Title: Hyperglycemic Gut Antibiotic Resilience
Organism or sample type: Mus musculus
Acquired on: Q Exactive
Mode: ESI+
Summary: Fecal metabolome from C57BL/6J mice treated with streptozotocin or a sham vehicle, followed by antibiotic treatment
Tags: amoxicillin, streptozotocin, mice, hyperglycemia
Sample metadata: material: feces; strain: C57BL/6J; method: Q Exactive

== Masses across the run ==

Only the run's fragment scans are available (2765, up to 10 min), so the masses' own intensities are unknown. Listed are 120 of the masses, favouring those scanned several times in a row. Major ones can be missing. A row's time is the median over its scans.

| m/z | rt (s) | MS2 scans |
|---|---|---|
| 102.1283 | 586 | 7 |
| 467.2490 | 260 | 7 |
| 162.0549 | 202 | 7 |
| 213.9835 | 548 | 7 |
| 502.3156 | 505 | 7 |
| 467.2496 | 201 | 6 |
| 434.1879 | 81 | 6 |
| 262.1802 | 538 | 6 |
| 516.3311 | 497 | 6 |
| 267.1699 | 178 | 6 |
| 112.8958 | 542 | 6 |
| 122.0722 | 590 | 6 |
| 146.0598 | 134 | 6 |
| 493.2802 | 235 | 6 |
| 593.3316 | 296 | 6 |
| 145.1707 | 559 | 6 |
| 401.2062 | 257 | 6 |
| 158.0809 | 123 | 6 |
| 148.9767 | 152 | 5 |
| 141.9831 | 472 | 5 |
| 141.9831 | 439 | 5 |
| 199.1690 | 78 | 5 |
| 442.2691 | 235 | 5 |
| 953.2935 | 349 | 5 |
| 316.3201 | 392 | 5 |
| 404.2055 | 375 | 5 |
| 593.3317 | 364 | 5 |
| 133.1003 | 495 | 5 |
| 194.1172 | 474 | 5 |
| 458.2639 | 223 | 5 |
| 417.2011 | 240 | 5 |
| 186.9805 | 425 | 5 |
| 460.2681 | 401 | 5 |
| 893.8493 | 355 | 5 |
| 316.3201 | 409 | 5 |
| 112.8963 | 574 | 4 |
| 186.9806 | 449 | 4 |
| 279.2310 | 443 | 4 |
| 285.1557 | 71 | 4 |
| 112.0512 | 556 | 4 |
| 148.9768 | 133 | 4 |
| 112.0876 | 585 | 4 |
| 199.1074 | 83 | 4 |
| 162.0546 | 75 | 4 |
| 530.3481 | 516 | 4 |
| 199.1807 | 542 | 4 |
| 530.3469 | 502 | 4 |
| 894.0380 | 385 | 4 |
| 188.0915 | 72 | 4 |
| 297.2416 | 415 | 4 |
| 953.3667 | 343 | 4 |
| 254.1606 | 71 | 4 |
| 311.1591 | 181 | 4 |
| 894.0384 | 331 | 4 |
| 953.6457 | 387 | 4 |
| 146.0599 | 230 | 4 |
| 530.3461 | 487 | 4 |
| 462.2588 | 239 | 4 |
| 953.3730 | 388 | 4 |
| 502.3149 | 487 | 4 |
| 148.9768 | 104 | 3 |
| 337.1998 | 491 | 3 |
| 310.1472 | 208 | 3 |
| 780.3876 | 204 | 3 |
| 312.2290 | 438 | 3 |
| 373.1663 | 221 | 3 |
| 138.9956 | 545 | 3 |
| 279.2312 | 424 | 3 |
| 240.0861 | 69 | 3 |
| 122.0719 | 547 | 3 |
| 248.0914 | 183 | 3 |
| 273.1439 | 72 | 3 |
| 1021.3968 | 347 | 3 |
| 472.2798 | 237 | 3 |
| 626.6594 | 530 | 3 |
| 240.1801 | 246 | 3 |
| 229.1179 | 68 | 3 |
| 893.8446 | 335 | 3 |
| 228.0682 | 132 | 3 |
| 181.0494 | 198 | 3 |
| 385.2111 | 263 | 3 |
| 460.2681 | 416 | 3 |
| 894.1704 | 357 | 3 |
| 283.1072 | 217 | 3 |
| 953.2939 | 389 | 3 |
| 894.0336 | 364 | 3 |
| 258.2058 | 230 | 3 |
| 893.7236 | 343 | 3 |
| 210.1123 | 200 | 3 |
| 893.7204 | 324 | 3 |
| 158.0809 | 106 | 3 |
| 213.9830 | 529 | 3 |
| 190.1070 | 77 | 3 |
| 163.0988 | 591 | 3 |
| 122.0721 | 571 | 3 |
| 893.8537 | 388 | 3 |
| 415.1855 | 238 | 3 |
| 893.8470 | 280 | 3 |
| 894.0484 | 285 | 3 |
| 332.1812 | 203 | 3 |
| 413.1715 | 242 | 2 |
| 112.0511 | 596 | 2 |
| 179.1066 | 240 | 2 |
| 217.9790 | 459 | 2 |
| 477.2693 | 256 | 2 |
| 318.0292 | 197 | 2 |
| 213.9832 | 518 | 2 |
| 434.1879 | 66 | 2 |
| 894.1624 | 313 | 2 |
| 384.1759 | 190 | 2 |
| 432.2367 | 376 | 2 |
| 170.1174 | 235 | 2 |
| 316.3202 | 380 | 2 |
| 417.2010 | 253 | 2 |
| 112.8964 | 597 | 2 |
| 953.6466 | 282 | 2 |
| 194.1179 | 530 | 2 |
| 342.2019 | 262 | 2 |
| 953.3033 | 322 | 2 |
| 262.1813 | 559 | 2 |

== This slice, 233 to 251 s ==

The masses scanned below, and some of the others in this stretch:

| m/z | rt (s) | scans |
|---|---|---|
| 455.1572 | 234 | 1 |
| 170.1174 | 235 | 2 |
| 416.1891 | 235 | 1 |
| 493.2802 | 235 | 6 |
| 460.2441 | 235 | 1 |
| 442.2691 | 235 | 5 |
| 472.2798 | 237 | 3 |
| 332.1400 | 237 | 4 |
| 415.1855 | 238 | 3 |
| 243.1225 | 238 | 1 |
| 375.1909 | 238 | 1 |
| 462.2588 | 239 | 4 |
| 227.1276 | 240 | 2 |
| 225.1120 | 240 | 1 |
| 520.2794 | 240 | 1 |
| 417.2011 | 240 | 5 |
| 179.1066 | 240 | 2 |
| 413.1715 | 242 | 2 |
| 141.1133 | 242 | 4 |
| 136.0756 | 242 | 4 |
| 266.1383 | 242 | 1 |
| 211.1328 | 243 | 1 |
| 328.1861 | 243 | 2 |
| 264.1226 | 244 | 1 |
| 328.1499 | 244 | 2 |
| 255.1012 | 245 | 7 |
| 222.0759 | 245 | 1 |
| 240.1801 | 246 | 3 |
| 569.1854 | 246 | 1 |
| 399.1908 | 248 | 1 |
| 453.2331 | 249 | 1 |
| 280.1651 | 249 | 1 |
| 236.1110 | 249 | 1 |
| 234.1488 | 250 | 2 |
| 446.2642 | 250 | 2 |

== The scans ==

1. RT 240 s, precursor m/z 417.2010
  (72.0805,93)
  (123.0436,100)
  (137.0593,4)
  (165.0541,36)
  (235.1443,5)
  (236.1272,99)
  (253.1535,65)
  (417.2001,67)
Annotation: Likely formula C22H28N2O6 ([M+H]+, ion C22H29N2O6+). (p = 1.00). Class: Phenols.
Assigned peaks: 417.2001 C22H29N2O6+ precursor | 253.1535 C13H21N2O3+ | 236.1272 C13H18NO3+ | 235.1443 C13H19N2O2+ | 165.0541 C9H9O3+ | 137.0593 C8H9O2+ | 123.0436 C7H7O2+ | 72.0805 C4H10N+
Candidates for C22H28N2O6 [M+H]+, with the chance of each: O=C(CCc1ccc(O)c(O)c1)NCCCCNC(=O)CCc1ccc(O)c(O)c1 (in silico): 0.20 | O=C(CCc1ccc(O)cc1O)NCCCCNC(=O)CCc1ccc(O)cc1O: 0.04 | none of these: 0.76

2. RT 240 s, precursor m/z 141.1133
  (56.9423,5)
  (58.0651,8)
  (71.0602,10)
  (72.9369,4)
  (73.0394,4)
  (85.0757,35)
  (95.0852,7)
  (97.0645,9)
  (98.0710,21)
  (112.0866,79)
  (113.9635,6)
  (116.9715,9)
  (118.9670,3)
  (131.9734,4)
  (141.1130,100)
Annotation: [M+H]+ of C6H12N4, probably Methenamine, C1N2CN3CN1CN(C2)C3. (p = 0.86). Class: Diazinanes.
Assigned peaks: 141.1130 C6H13N4+ precursor | 112.0866 C5H10N3+ | 98.0710 C4H8N3+ | 85.0757 C4H9N2+ | 71.0602 C3H7N2+ | 58.0651 C3H8N+
Candidates for C6H12N4 [M+H]+, with the chance of each: Methenamine, C1N2CN3CN1CN(C2)C3: 0.86 | none of these: 0.14

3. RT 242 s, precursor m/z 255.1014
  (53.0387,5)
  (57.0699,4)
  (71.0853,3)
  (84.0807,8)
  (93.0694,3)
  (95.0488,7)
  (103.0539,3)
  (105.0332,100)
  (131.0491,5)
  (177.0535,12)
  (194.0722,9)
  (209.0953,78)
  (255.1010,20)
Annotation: [M+H]+, C16H14O3, CC(C(=O)O)c1cccc(C(=O)c2ccccc2)c1, Ketoprofen [level 2] A positional isomer or stereoisomer could give the same spectrum.
Assigned peaks: 255.1010 C16H15O3+ precursor | 209.0953 C15H13O+ | 177.0535 C10H9O3+ (piece *C(=O)c1cccc(C(C)C(=O)O)c1) | 131.0491 C9H7O+ | 105.0332 C7H5O+ benzoyl | 103.0539 C8H7+ | 95.0488 C6H7O+ | 93.0694 C7H9+ | 53.0387 C4H5+

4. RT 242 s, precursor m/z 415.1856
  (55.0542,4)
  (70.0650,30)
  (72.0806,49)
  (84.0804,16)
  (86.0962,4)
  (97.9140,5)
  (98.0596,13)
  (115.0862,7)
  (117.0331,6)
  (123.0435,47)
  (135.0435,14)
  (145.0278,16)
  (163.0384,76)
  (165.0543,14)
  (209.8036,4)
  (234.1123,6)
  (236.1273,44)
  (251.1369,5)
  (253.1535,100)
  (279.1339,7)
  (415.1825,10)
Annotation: Likely formula C22H26N2O6 ([M+H]+, ion C22H27N2O6+). (p = 1.00).
Assigned peaks: 415.1825 C22H27N2O6+ precursor | 279.1339 C14H19N2O4+ | 253.1535 C13H21N2O3+ | 251.1369 C13H19N2O3+ | 236.1273 C13H18NO3+ | 234.1123 C13H16NO3+ | 165.0543 C9H9O3+ | 163.0384 C9H7O3+ | 145.0278 C9H5O2+ | 135.0435 C8H7O2+ | 123.0435 C7H7O2+ | 117.0331 C8H5O+ | 115.0862 C5H11N2O+ | 98.0596 C5H8NO+ | 86.0962 C5H12N+ | 84.0804 C5H10N+ | 72.0806 C4H10N+ | 70.0650 C4H8N+
Candidates for C22H26N2O6 [M+H]+, with the chance of each: O=C(C=Cc1ccc(O)c(O)c1)NCCCCNC(=O)CCc1ccc(O)c(O)c1 (in silico): 0.22 | none of these: 0.78

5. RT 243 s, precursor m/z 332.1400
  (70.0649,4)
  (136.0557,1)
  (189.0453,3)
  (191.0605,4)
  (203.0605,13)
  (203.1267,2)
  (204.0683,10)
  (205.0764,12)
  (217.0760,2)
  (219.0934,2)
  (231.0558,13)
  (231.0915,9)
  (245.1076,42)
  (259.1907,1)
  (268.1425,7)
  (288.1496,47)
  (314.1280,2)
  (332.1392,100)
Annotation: Likely formula C17H18FN3O3 ([M+H]+, ion C17H19FN3O3+). (p = 0.97). Class: Quinolines and derivatives.
Assigned peaks: 332.1392 C17H19FN3O3+ precursor | 314.1280 C17H17FN3O2+ | 288.1496 C16H19FN3O+ | 268.1425 C16H18N3O+ | 231.0558 C12H8FN2O2+ | 191.0605 C10H8FN2O+ | 189.0453 C10H6FN2O+ | 70.0649 C4H8N+

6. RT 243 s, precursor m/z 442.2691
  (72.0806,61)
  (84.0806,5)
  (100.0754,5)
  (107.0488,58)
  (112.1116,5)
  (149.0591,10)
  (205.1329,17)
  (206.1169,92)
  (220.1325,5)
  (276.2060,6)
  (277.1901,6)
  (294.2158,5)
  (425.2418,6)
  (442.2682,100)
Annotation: Likely formula C25H35N3O4 ([M+H]+, ion C25H36N3O4+). (p = 0.98). Class: Phenols.
Assigned peaks: 442.2682 C25H36N3O4+ precursor | 425.2418 C25H33N2O4+ | 294.2158 C16H28N3O2+ | 277.1901 C16H25N2O2+ | 276.2060 C16H26N3O+ | 220.1325 C13H18NO2+ | 206.1169 C12H16NO2+ | 205.1329 C12H17N2O+ | 149.0591 C9H9O2+ | 112.1116 C7H14N+ | 107.0488 C7H7O+ | 100.0754 C5H10NO+ | 84.0806 C5H10N+ | 72.0806 C4H10N+
Candidates for C25H35N3O4 [M+H]+, with the chance of each: NCCCCN(CCCNC(=O)CCc1ccc(O)cc1)C(=O)CCc1ccc(O)cc1 (in silico): 0.17 | O=C(CCc1ccc(O)cc1)NCCCCNCCCNC(=O)CCc1ccc(O)cc1 (in silico): 0.03 | none of these: 0.80

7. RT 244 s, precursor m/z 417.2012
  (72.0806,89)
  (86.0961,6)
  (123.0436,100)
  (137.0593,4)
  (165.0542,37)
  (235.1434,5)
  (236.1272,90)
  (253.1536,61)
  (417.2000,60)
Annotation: Likely formula C22H28N2O6 ([M+H]+, ion C22H29N2O6+). (p = 1.00). Class: Phenols.
Assigned peaks: 417.2000 C22H29N2O6+ precursor | 253.1536 C13H21N2O3+ | 236.1272 C13H18NO3+ | 235.1434 C13H19N2O2+ | 165.0542 C9H9O3+ | 123.0436 C7H7O2+ | 86.0961 C5H12N+ | 72.0806 C4H10N+
Candidates for C22H28N2O6 [M+H]+, with the chance of each: O=C(CCc1ccc(O)c(O)c1)NCCCCNC(=O)CCc1ccc(O)c(O)c1 (in silico): 0.20 | O=C(CCc1ccc(O)cc1O)NCCCCNC(=O)CCc1ccc(O)cc1O: 0.04 | none of these: 0.76

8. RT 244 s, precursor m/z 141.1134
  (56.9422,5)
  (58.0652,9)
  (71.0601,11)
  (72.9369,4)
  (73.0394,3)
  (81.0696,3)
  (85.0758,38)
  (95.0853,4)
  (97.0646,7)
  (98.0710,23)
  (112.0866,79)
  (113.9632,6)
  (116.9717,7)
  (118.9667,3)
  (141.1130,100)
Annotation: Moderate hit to Methenamine, C1N2CN3CN1CN(C2)C3; C6H12N4 as [M+H]+. The formula is firmer than the structure. Belongs to Triazinanes.
Assigned peaks: 141.1130 C6H13N4+ precursor | 112.0866 C5H10N3+ | 98.0710 C4H8N3+ | 85.0758 C4H9N2+ | 71.0601 C3H7N2+ | 58.0652 C3H8N+

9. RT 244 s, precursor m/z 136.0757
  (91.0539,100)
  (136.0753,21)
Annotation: Ion formula C8H10NO+; adduct and structure open. (p = 1.00). Class: Benzene and substituted derivatives.
Assigned peaks: 136.0753 C8H10NO+ precursor | 91.0539 C7H7+

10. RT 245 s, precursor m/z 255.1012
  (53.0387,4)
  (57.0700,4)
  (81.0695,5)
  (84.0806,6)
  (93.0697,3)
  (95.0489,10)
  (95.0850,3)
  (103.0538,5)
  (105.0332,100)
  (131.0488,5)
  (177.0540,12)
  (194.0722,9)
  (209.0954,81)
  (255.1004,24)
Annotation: Neutral formula C16H14O3 ([M+H]+); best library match Ketoprofen, SMILES CC(C(=O)O)c1cccc(C(=O)c2ccccc2)c1. Stereochemistry is not determined.
Assigned peaks: 255.1004 C16H15O3+ precursor | 209.0954 C15H13O+ | 177.0540 C10H9O3+ (piece *C(=O)c1cccc(C(C)C(=O)O)c1) | 131.0488 C9H7O+ | 105.0332 C7H5O+ benzoyl | 103.0538 C8H7+ | 95.0489 C6H7O+ | 93.0697 C7H9+ | 53.0387 C4H5+

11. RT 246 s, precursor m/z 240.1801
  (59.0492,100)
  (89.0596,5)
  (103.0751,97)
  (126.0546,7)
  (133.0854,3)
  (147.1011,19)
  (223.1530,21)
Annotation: [M+NH4]+ of C10H22O5: Tetraglyme, COCCOCCOCCOCCOC. (p = 0.99). Class: Organooxygen compounds.
Assigned peaks: 223.1530 C10H23O5+ | 147.1011 C7H15O3+ (piece *CCOCCOCCOC) | 103.0751 C5H11O2+ (piece *CCOCCOC) | 89.0596 C4H9O2+ (piece *COCCOC) | 59.0492 C3H7O+
Candidates for C10H22O5 [M+NH4]+, with the chance of each: Tetraglyme, COCCOCCOCCOCCOC: 0.99 | none of these: 0.01

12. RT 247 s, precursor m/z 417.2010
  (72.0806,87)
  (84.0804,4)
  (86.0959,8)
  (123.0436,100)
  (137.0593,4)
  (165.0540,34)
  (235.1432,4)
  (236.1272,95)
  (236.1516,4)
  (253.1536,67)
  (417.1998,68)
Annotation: Likely formula C22H28N2O6 ([M+H]+, ion C22H29N2O6+). (p = 1.00). Class: Phenols.
Assigned peaks: 417.1998 C22H29N2O6+ precursor | 253.1536 C13H21N2O3+ | 236.1272 C13H18NO3+ | 165.0540 C9H9O3+ | 123.0436 C7H7O2+ | 86.0959 C5H12N+ | 72.0806 C4H10N+
Candidates for C22H28N2O6 [M+H]+, with the chance of each: O=C(CCc1ccc(O)c(O)c1)NCCCCNC(=O)CCc1ccc(O)c(O)c1 (in silico): 0.20 | O=C(CCc1ccc(O)cc1O)NCCCCNC(=O)CCc1ccc(O)cc1O: 0.04 | none of these: 0.76

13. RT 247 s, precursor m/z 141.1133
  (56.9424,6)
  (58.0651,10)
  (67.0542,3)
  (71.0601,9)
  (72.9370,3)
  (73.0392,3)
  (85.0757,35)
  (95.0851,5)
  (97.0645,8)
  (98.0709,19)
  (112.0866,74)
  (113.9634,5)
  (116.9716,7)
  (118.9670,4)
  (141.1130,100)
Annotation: Level 3: C6H12N4 | [M+H]+ | Methenamine or isomer | C1N2CN3CN1CN(C2)C3. Class: Organoheterocyclic compounds > Triazinanes.
Assigned peaks: 141.1130 C6H13N4+ precursor | 112.0866 C5H10N3+ | 98.0709 C4H8N3+ | 85.0757 C4H9N2+ | 71.0601 C3H7N2+ | 58.0651 C3H8N+

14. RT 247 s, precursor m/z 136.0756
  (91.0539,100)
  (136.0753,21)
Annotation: Ion formula C8H10NO+; adduct and structure open. (p = 1.00). Class: Benzene and substituted derivatives.
Assigned peaks: 136.0753 C8H10NO+ precursor | 91.0539 C7H7+

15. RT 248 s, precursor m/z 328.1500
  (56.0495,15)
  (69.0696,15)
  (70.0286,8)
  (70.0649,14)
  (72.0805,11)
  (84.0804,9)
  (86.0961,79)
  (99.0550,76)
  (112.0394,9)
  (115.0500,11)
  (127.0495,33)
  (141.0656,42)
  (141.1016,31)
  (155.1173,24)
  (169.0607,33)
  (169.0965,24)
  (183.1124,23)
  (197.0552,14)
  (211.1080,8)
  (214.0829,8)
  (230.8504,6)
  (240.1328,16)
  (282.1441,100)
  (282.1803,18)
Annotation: Likely formula C14H21N3O6 ([M+H]+, ion C14H22N3O6+). (p = 0.82).
Assigned peaks: 282.1441 C13H20N3O4+ | 240.1328 C11H18N3O3+ | 211.1080 C10H15N2O3+ | 197.0552 C8H9N2O4+ | 183.1124 C9H15N2O2+ | 169.0965 C8H13N2O2+ | 169.0607 C7H9N2O3+ | 155.1173 C8H15N2O+ | 141.1016 C7H13N2O+ | 141.0656 C6H9N2O2+ | 127.0495 C5H7N2O2+ | 115.0500 C4H7N2O2+ | 112.0394 C5H6NO2+ | 99.0550 C4H7N2O+ | 86.0961 C5H12N+ | 84.0804 C5H10N+ | 72.0805 C4H10N+ | 70.0649 C4H8N+ | 70.0286 C3H4NO+ | 69.0696 C5H9+ | 56.0495 C3H6N+

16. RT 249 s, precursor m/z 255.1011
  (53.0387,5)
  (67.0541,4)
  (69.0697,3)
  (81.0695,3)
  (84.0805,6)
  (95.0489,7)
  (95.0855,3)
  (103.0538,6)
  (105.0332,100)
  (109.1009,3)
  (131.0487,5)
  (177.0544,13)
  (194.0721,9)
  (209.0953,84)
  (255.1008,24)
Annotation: C16H14O3, seen as [M+H]+. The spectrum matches Ketoprofen, CC(C(=O)O)c1cccc(C(=O)c2ccccc2)c1 (MSI level 2). Compound class: Benzenoids / Benzene and substituted derivatives.
Assigned peaks: 255.1008 C16H15O3+ precursor | 209.0953 C15H13O+ | 177.0544 C10H9O3+ (piece *C(=O)c1cccc(C(C)C(=O)O)c1) | 131.0487 C9H7O+ | 105.0332 C7H5O+ benzoyl | 103.0538 C8H7+ | 95.0489 C6H7O+ | 53.0387 C4H5+

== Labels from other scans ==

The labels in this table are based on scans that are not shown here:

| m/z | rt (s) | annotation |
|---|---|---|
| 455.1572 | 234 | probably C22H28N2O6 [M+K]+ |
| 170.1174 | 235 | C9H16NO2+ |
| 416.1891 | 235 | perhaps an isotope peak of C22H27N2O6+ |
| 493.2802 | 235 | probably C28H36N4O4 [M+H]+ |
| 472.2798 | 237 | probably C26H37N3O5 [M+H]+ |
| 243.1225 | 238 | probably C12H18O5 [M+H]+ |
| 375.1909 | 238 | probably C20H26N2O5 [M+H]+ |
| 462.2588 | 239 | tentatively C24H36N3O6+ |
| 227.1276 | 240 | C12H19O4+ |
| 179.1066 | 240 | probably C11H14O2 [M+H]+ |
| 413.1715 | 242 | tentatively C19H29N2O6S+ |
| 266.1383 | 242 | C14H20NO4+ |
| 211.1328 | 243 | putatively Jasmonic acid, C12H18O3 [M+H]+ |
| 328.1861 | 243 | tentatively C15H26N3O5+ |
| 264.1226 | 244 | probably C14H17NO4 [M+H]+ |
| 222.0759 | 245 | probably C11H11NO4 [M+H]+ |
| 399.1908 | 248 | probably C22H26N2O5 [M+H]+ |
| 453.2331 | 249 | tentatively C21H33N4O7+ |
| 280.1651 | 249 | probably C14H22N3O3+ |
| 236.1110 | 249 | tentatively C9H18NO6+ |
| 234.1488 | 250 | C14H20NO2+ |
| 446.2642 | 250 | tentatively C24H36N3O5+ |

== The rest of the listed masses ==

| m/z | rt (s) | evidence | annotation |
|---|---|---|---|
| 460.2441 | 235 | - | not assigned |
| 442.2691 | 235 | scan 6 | probably C25H35N3O4 [M+H]+ |
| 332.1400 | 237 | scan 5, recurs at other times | probably C17H18FN3O3 [M+H]+ (perhaps background, or a peak's tail) |
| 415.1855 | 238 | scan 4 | probably C22H26N2O6 [M+H]+ |
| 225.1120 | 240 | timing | probably [M+H-H2O]+ of the molecule that gives 243.1225 (C12H18O5) |
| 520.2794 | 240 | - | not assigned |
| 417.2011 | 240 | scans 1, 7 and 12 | probably C22H28N2O6 [M+H]+ |
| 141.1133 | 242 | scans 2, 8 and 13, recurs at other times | likely Methenamine, C6H12N4 [M+H]+, usually a lab contaminant (perhaps background, or a peak's tail) |
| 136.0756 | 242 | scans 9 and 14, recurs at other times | C8H10NO+ (perhaps background, or a peak's tail) |
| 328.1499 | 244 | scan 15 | probably C14H21N3O6 [M+H]+ |
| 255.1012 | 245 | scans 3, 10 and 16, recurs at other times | putatively Ketoprofen, C16H14O3 [M+H]+ (perhaps background, or a peak's tail) |
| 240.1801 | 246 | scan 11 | Tetraglyme, C10H22O5 [M+NH4]+, usually a lab contaminant |
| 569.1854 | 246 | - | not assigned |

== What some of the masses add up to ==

- At 238 s, 2 masses probably come from one molecule, C12H18O5: 243.1225 [M+H]+ and 225.1120 [M+H-H2O]+.